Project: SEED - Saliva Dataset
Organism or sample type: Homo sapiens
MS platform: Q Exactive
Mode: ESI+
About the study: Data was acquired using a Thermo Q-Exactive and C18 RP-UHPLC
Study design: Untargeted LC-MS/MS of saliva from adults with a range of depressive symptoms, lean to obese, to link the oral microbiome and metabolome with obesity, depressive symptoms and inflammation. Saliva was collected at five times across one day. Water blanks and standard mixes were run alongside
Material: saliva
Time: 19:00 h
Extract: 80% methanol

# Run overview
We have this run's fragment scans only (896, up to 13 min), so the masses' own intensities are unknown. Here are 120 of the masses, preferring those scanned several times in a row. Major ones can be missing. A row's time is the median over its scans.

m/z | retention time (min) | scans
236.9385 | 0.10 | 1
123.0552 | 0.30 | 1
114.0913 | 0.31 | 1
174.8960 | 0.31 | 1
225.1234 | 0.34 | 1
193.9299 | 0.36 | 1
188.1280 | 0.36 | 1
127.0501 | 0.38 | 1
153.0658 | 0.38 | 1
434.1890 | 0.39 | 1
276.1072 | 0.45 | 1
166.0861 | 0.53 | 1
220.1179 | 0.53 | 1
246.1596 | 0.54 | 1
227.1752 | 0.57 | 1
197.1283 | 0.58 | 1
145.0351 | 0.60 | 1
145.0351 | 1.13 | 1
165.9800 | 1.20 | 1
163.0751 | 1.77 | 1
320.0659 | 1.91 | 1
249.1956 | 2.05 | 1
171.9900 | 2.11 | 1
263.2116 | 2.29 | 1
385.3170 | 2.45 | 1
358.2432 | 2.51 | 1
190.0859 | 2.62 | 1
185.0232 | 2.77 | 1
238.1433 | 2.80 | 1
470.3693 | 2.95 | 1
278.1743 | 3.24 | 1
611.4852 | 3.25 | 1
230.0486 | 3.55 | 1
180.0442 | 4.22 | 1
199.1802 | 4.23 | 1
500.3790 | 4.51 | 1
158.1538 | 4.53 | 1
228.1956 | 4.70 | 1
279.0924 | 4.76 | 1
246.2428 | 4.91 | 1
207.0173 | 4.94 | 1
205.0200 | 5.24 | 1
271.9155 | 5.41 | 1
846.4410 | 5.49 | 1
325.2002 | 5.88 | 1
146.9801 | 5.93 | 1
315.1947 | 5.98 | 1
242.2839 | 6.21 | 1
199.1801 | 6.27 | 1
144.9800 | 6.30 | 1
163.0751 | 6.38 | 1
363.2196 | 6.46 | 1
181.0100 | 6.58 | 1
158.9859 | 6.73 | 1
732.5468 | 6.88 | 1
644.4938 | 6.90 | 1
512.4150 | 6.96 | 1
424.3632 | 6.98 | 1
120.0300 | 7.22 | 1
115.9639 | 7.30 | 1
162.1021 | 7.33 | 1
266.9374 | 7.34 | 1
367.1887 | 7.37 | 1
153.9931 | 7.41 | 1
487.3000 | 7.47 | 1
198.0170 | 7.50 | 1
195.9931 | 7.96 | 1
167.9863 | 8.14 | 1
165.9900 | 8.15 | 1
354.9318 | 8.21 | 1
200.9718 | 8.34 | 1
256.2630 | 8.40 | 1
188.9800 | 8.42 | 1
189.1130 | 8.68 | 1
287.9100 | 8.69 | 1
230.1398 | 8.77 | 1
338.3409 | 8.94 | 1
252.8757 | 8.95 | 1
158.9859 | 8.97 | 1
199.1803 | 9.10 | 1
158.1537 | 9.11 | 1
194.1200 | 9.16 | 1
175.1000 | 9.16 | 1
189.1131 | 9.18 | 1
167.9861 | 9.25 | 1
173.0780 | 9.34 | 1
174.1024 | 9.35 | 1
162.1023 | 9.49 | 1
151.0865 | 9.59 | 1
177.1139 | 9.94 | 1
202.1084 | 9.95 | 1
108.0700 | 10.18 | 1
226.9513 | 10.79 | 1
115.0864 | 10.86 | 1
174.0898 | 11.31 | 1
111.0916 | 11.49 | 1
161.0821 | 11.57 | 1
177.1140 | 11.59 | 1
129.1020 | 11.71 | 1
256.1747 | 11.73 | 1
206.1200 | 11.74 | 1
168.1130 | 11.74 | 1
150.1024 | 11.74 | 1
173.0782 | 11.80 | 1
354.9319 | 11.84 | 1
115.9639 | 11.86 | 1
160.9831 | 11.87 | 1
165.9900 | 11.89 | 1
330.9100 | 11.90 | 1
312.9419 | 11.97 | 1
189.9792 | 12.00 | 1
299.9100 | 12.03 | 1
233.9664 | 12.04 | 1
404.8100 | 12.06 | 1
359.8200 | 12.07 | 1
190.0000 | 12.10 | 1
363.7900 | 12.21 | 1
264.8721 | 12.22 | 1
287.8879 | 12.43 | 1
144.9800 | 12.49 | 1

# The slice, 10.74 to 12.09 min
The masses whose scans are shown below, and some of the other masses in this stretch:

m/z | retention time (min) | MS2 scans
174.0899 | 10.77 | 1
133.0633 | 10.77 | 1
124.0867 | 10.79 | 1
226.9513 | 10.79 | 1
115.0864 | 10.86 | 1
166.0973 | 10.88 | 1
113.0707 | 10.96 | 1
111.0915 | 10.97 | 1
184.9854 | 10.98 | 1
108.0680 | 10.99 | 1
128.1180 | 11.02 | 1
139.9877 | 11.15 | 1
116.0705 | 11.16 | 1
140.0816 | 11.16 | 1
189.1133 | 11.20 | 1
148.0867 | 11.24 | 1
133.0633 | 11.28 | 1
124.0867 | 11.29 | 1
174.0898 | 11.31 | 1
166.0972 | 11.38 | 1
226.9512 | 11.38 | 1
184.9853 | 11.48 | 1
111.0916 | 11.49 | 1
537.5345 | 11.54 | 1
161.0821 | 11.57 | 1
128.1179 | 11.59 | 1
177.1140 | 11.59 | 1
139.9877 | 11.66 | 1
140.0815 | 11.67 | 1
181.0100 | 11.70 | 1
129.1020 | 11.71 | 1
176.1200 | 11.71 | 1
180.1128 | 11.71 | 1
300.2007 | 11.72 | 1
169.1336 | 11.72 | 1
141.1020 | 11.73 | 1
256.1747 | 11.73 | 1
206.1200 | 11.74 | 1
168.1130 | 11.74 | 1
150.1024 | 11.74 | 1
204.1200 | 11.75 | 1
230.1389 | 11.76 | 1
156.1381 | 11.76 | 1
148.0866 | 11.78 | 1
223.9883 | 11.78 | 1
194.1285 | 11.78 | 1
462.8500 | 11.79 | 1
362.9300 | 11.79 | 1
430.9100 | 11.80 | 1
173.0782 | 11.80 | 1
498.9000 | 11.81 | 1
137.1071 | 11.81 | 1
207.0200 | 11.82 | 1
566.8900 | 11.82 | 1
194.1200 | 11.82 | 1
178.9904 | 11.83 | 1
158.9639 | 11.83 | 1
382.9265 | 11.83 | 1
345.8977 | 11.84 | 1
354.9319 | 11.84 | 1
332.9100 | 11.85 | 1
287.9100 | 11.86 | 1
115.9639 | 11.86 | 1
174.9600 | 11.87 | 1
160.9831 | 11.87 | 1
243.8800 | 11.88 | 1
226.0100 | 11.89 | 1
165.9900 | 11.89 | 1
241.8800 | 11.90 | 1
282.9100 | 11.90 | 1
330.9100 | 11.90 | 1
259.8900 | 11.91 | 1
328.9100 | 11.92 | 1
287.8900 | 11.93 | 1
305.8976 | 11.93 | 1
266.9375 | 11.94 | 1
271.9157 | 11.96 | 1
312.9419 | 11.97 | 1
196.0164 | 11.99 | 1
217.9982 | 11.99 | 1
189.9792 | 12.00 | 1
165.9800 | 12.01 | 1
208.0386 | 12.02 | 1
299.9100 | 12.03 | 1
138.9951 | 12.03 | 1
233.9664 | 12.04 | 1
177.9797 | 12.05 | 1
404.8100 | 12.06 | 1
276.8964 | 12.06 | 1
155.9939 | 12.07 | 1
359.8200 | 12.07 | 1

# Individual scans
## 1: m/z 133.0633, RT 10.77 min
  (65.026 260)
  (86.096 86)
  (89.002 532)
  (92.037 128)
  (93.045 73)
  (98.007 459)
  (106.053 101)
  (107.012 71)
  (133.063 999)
Mass differences fit HCN to 106.053. No formula scored well. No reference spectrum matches.

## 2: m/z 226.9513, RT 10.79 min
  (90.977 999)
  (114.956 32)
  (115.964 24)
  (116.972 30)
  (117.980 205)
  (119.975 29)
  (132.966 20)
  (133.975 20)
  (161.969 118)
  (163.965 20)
Reads as salt cluster ion.

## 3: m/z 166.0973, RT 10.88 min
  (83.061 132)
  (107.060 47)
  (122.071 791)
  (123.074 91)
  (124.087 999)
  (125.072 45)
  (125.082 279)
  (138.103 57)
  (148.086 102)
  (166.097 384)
C8H12N3O+; most likely C8H11N3O as [M+H]+. No structure assigned.
Peak assignments:
- 83.061 C4H7N2+
- 107.060 C6H7N2+
- 122.071 C6H8N3+
- 124.087 C6H10N3+
- 125.072 C6H9N2O+
- 138.103 C7H12N3+
- 148.086 C8H10N3+
- 166.097 precursor
Structure candidates for C8H11N3O [M+H]+, most likely first:
- 0.05 N-[(2-methylpyrimidin-4-yl)methyl]acetamide, CC(=O)NCc1ccnc(C)n1
- 0.05 CC(=O)Cc1cnc(C)nc1N (in silico)
- 0.03 Cc1ncc(CCC=O)c(N)n1 (in silico)
- 0.87 none of these

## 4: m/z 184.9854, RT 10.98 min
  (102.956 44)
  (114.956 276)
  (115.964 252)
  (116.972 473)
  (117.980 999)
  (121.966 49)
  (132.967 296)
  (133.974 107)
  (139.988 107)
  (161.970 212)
Reads as inorganic or metal-containing ion.

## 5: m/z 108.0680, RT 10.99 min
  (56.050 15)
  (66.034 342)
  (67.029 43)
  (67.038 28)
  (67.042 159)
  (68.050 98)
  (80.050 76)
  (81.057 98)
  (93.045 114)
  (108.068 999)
Mass differences fit HCN to 81.057. No formula scored well. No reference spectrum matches.

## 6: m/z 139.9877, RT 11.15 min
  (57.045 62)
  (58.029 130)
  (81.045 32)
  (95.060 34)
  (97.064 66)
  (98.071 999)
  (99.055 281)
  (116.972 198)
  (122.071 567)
Reads as inorganic or metal-containing ion. A better scan would help confirm this.

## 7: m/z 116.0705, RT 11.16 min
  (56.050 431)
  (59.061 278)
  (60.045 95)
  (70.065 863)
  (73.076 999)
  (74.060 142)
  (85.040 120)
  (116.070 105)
C5H9NO2, seen as [M+H]+; assigned to Proline, O=C(O)C1CCCN1. Class: Carboxylic acids and derivatives.
Peak assignments:
- 56.050 C3H6N+
- 60.045 C2H6NO+
- 70.065 C4H8N+ pyrrolinium (proline/pyrrolidine immonium)
- 74.060 C3H8NO+
- 116.070 precursor
Structure candidates for C5H9NO2 [M+H]+, most likely first:
- 0.92 Proline, O=C(O)C1CCCN1
- 0.08 none of these

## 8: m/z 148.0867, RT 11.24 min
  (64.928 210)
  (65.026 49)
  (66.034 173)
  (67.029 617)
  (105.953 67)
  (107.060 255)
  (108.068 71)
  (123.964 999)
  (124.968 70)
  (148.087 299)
Tentative composition C8H10N3+.

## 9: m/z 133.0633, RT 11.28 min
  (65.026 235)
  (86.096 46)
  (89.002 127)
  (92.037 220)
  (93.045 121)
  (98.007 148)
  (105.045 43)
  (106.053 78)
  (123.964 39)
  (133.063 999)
Mass differences fit HCN to 106.053. No formula scored well. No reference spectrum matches.

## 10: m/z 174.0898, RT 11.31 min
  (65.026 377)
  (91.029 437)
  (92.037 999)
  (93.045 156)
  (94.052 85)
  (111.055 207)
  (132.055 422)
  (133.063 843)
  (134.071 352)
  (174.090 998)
No formula scored well. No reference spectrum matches.

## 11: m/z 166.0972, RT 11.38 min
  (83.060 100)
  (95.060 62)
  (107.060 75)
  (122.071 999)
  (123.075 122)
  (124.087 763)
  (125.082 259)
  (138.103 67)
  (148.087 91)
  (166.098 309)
C8H12N3O+; most likely C8H11N3O as [M+H]+. No structure assigned.
Peak assignments:
- 83.060 C4H7N2+
- 95.060 C5H7N2+
- 107.060 C6H7N2+
- 122.071 C6H8N3+
- 124.087 C6H10N3+
- 138.103 C7H12N3+
- 148.087 C8H10N3+
- 166.098 precursor
Structure candidates for C8H11N3O [M+H]+, most likely first:
- 0.05 N-[(2-methylpyrimidin-4-yl)methyl]acetamide, CC(=O)NCc1ccnc(C)n1
- 0.05 CC(=O)Cc1cnc(C)nc1N (in silico)
- 0.03 Cc1ncc(CCC=O)c(N)n1 (in silico)
- 0.87 none of these

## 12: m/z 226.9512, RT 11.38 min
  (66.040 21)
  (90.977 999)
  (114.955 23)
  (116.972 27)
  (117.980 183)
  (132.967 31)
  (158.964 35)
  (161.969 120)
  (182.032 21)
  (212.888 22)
Reads as salt cluster ion.

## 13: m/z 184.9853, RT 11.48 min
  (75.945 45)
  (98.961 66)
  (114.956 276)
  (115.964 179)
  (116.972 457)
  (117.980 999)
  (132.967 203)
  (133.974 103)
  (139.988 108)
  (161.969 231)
Reads as inorganic or metal-containing ion.

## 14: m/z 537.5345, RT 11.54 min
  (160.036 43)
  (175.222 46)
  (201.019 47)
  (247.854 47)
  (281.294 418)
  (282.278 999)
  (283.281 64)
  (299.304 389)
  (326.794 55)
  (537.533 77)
Tentatively N-[2-(hexadecanoylamino)ethyl]hexadecanamide, CCCCCCCCCCCCCCCC(=O)NCCNC(=O)CCCCCCCCCCCCCCC or a related isomer (C34H68N2O2, [M+H]+). A better scan would help confirm this.
Peak assignments:
- 281.294 C18H37N2+
- 282.278 C18H36NO+
- 537.533 precursor

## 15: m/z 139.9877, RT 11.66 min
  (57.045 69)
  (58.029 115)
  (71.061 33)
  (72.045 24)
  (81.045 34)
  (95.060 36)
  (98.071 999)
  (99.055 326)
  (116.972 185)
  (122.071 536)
No formula scored well. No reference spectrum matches.

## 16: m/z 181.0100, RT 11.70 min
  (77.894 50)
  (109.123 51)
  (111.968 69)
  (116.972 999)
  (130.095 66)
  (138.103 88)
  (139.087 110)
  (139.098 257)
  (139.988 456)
Reads as inorganic or metal-containing ion.

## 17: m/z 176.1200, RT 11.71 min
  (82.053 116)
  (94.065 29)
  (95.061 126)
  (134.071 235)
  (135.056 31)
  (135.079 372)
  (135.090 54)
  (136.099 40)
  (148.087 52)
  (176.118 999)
C10H14N3+; most likely C10H13N3 as [M+H]+. No structure assigned.
Peak assignments:
- 94.065 C6H8N+
- 95.061 C5H7N2+
- 134.071 C7H8N3+
- 135.079 C7H9N3+•
- 136.099 C8H12N2+•
- 148.087 C8H10N3+
- 176.118 precursor

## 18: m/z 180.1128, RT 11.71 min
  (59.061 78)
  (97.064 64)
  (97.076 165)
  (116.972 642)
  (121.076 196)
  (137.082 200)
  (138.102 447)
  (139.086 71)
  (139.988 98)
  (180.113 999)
Tentative composition C9H14N3O+.
Peak assignments:
- 59.061 C2H7N2+
- 97.076 C5H9N2+
- 121.076 C7H9N2+
- 138.102 C7H12N3+
- 139.086 C7H11N2O+
- 180.113 precursor

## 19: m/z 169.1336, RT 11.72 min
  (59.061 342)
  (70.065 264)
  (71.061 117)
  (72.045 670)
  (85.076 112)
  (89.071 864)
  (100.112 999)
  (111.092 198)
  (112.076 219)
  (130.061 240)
C9H17N2O+; most likely C9H16N2O as [M+H]+. No structure assigned.
Peak assignments:
- 59.061 C2H7N2+
- 70.065 C4H8N+
- 71.061 C3H7N2+
- 72.045 C3H6NO+
- 85.076 C4H9N2+
- 89.071 C3H9N2O+
- 100.112 C6H14N+
- 111.092 C6H11N2+
- 112.076 C6H10NO+

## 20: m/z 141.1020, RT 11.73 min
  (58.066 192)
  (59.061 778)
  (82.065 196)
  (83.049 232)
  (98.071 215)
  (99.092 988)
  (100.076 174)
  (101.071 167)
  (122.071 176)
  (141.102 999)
C7H13N2O+; most likely C7H12N2O as [M+H]+. No structure assigned.
Peak assignments:
- 58.066 C3H8N+
- 59.061 C2H7N2+
- 82.065 C5H8N+
- 83.049 C5H7O+
- 99.092 C5H11N2+
- 100.076 C5H10NO+
- 101.071 C4H9N2O+
- 141.102 precursor

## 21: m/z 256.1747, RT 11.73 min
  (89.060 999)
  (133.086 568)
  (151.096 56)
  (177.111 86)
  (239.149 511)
Likely pentaethylene glycol, OCCOCCOCCOCCOCCO or a close isomer (C10H22O6, [M+NH4]+). Class: Organooxygen compounds.
Peak assignments:
- 89.060 C4H9O2+
- 133.086 C6H13O3+
- 151.096 C6H15O4+
- 177.111 C8H17O4+
- 239.149 C10H23O6+
Structure candidates for C10H22O6 [M+NH4]+, most likely first:
- 0.46 pentaethylene glycol, OCCOCCOCCOCCOCCO
- 0.54 none of these

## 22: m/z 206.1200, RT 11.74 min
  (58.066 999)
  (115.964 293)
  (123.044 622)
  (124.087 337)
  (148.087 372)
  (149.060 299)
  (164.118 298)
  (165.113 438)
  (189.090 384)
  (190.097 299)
No formula scored well. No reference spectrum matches.

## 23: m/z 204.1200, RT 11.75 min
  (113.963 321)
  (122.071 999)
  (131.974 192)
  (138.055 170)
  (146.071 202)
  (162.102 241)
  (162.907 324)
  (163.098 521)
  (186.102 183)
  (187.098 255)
No formula scored well. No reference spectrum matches.

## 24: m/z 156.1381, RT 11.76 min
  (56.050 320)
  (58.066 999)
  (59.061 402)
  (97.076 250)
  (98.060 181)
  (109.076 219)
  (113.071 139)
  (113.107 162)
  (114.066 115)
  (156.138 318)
C9H18NO+; most likely C9H17NO as [M+H]+. No structure assigned.
Peak assignments:
- 56.050 C3H6N+
- 58.066 C3H8N+
- 98.060 C5H8NO+
- 156.138 precursor
Structure candidates for C9H17NO [M+H]+, most likely first:
- 0.44 Triacetonamine, CC1(C)CC(=O)CC(C)(C)N1
- 0.06 3-methyl-N-(2-methylpropyl)but-2-enamide, CC(C)=CC(=O)NCC(C)C
- 0.50 none of these

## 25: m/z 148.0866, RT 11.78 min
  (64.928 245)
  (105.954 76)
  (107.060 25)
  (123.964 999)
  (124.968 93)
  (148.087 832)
Ion formula C8H10N3+; adduct and structure open. A better scan would help confirm this. Some main peaks are unassigned, so the spectrum may be mixed.

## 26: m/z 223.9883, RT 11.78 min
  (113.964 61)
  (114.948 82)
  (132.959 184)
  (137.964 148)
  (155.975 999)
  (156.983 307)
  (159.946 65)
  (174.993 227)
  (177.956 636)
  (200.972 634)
Reads as inorganic or metal-containing ion.

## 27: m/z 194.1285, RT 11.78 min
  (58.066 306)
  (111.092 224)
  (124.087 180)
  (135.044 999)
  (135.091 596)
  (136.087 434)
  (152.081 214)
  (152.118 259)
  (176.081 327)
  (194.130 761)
Tentative composition C10H16N3O+.
Peak assignments:
- 58.066 C3H8N+
- 111.092 C6H11N2+
- 124.087 C6H10N3+
- 135.091 C8H11N2+
- 136.087 C7H10N3+
- 152.081 C7H10N3O+
- 152.118 C8H14N3+
- 194.130 precursor

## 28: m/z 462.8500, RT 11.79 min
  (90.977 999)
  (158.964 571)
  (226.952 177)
Probably not a sample metabolite as such: salt cluster ion, C4H8O10Cl2Na6K+.

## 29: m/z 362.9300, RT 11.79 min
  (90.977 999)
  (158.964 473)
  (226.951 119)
Reads as salt cluster ion.

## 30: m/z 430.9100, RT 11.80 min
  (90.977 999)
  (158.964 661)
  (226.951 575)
Reads as salt cluster ion.

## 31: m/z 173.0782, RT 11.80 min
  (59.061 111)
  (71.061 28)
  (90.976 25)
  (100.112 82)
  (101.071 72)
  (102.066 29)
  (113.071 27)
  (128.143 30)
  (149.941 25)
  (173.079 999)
Reads as inorganic or metal-containing ion. A better scan would help confirm this.

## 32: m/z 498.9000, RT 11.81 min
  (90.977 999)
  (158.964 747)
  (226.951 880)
Reads as salt cluster ion.

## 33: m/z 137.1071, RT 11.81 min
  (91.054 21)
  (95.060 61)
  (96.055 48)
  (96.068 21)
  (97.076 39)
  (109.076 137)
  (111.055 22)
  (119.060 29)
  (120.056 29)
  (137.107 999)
C8H13N2+; most likely C8H12N2 as [M+H]+. No structure assigned.
Peak assignments:
- 91.054 C7H7+
- 95.060 C5H7N2+
- 97.076 C5H9N2+
- 109.076 C6H9N2+
- 137.107 precursor
Structure candidates for C8H12N2 [M+H]+, most likely first:
- 0.06 2,3,5,6-Tetramethylpyrazine, Cc1nc(C)c(C)nc1C
- 0.04 3,5-dimethyl-1-prop-2-enylpyrazole, C=CCn1nc(C)cc1C
- 0.03 2-ethyl-3,5-dimethylpyrazine, CCc1ncc(C)nc1C
- 0.87 none of these

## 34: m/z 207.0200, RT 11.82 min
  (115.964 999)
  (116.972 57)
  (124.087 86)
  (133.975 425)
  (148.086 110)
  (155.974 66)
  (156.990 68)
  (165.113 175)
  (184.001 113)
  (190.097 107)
Reads as inorganic or metal-containing ion. A better scan would help confirm this.

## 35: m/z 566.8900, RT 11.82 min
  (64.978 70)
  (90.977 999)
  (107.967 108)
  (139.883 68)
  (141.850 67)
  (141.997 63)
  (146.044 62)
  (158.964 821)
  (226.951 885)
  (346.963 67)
Reads as salt cluster ion.

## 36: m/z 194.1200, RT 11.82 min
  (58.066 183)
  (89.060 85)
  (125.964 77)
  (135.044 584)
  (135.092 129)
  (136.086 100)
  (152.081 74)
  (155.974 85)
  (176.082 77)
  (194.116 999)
No formula scored well. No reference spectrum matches.

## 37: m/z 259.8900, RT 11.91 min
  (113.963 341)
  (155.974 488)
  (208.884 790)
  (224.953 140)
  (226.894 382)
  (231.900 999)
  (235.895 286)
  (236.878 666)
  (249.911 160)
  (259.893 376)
Reads as inorganic or metal-containing ion.

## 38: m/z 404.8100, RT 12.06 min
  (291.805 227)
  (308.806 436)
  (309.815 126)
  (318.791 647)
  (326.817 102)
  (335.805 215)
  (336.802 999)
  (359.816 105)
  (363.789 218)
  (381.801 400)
Reads as inorganic or metal-containing ion.

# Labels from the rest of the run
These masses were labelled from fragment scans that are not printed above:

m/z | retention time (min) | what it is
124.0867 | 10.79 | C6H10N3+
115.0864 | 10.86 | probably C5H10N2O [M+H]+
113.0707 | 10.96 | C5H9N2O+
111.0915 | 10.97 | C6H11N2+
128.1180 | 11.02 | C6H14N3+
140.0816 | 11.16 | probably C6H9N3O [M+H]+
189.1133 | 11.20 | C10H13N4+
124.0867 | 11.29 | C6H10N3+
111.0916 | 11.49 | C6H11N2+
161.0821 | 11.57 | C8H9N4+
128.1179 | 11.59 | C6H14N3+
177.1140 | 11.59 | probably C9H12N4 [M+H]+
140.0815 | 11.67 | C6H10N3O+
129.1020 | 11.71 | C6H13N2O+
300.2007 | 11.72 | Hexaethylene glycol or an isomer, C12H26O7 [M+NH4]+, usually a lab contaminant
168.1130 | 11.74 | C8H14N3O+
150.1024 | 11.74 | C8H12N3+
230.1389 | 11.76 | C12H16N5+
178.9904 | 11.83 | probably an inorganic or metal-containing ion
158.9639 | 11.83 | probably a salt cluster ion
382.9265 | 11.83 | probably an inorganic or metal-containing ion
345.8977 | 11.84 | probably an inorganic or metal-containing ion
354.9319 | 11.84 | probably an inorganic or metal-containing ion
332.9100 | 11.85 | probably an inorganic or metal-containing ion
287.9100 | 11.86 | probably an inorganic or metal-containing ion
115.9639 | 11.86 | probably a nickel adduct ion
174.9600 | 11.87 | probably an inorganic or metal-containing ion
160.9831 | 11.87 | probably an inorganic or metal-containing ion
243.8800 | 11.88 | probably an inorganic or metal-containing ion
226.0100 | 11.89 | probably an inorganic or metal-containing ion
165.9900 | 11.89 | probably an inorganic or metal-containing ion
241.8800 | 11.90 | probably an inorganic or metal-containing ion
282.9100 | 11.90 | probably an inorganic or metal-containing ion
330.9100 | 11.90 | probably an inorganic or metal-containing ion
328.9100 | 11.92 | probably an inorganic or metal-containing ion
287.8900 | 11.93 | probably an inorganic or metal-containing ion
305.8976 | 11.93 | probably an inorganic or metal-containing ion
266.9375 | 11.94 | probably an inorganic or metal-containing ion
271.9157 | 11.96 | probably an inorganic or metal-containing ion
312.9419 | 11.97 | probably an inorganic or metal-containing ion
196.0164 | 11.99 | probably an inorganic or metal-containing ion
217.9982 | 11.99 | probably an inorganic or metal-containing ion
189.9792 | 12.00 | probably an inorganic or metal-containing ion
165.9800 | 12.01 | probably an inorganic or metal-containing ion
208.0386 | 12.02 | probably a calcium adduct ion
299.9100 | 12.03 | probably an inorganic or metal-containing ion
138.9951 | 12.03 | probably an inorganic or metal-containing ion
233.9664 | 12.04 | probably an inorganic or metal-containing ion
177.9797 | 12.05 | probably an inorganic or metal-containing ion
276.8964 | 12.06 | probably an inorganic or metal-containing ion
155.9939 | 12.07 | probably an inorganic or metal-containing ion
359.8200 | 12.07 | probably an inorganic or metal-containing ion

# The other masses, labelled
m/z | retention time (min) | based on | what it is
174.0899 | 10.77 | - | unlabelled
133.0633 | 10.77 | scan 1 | unlabelled
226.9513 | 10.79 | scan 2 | probably a salt cluster ion
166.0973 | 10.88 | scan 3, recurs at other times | probably C8H11N3O [M+H]+ (perhaps background, or a peak's tail)
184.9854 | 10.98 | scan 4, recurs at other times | probably an inorganic or metal-containing ion (perhaps background, or a peak's tail)
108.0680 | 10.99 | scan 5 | unlabelled
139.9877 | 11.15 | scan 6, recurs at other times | probably an inorganic or metal-containing ion (perhaps background, or a peak's tail)
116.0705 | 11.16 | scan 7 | Proline, C5H9NO2 [M+H]+
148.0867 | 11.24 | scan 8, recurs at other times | tentatively C8H10N3+ (perhaps background, or a peak's tail)
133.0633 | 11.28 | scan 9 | unlabelled
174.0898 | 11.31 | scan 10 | unlabelled
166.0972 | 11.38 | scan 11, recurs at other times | probably C8H11N3O [M+H]+ (perhaps background, or a peak's tail)
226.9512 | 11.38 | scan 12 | probably a salt cluster ion
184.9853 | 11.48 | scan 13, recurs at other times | probably an inorganic or metal-containing ion (perhaps background, or a peak's tail)
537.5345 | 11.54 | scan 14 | tentatively N-[2-(hexadecanoylamino)ethyl]hexadecanamide or an isomer, C34H68N2O2 [M+H]+, usually a lab contaminant
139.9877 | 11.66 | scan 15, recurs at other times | unlabelled (perhaps background, or a peak's tail)
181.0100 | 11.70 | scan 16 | probably an inorganic or metal-containing ion
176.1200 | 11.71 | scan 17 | probably C10H13N3 [M+H]+
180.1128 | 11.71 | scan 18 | tentatively C9H14N3O+
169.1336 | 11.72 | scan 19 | probably C9H16N2O [M+H]+
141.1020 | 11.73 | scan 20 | probably C7H12N2O [M+H]+
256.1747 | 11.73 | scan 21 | likely pentaethylene glycol or an isomer, C10H22O6 [M+NH4]+, usually a lab contaminant
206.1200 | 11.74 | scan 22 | unlabelled
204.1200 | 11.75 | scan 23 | unlabelled
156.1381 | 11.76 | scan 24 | probably C9H17NO [M+H]+
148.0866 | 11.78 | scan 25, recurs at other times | probably C8H10N3+ (the spectrum may be mixed) (perhaps background, or a peak's tail)
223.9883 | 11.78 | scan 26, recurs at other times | probably an inorganic or metal-containing ion (perhaps background, or a peak's tail)
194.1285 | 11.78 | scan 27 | tentatively C10H16N3O+
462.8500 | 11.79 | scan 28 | probably a salt cluster ion
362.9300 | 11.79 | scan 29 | probably a salt cluster ion
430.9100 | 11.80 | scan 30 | probably a salt cluster ion
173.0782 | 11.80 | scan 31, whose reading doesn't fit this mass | unlabelled
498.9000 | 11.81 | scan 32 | probably a salt cluster ion
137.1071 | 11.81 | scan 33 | probably C8H12N2 [M+H]+
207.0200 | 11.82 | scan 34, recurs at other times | probably an inorganic or metal-containing ion (perhaps background, or a peak's tail)
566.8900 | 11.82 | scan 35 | probably a salt cluster ion
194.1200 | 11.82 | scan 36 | unlabelled
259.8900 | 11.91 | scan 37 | probably an inorganic or metal-containing ion
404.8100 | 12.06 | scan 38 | probably an inorganic or metal-containing ion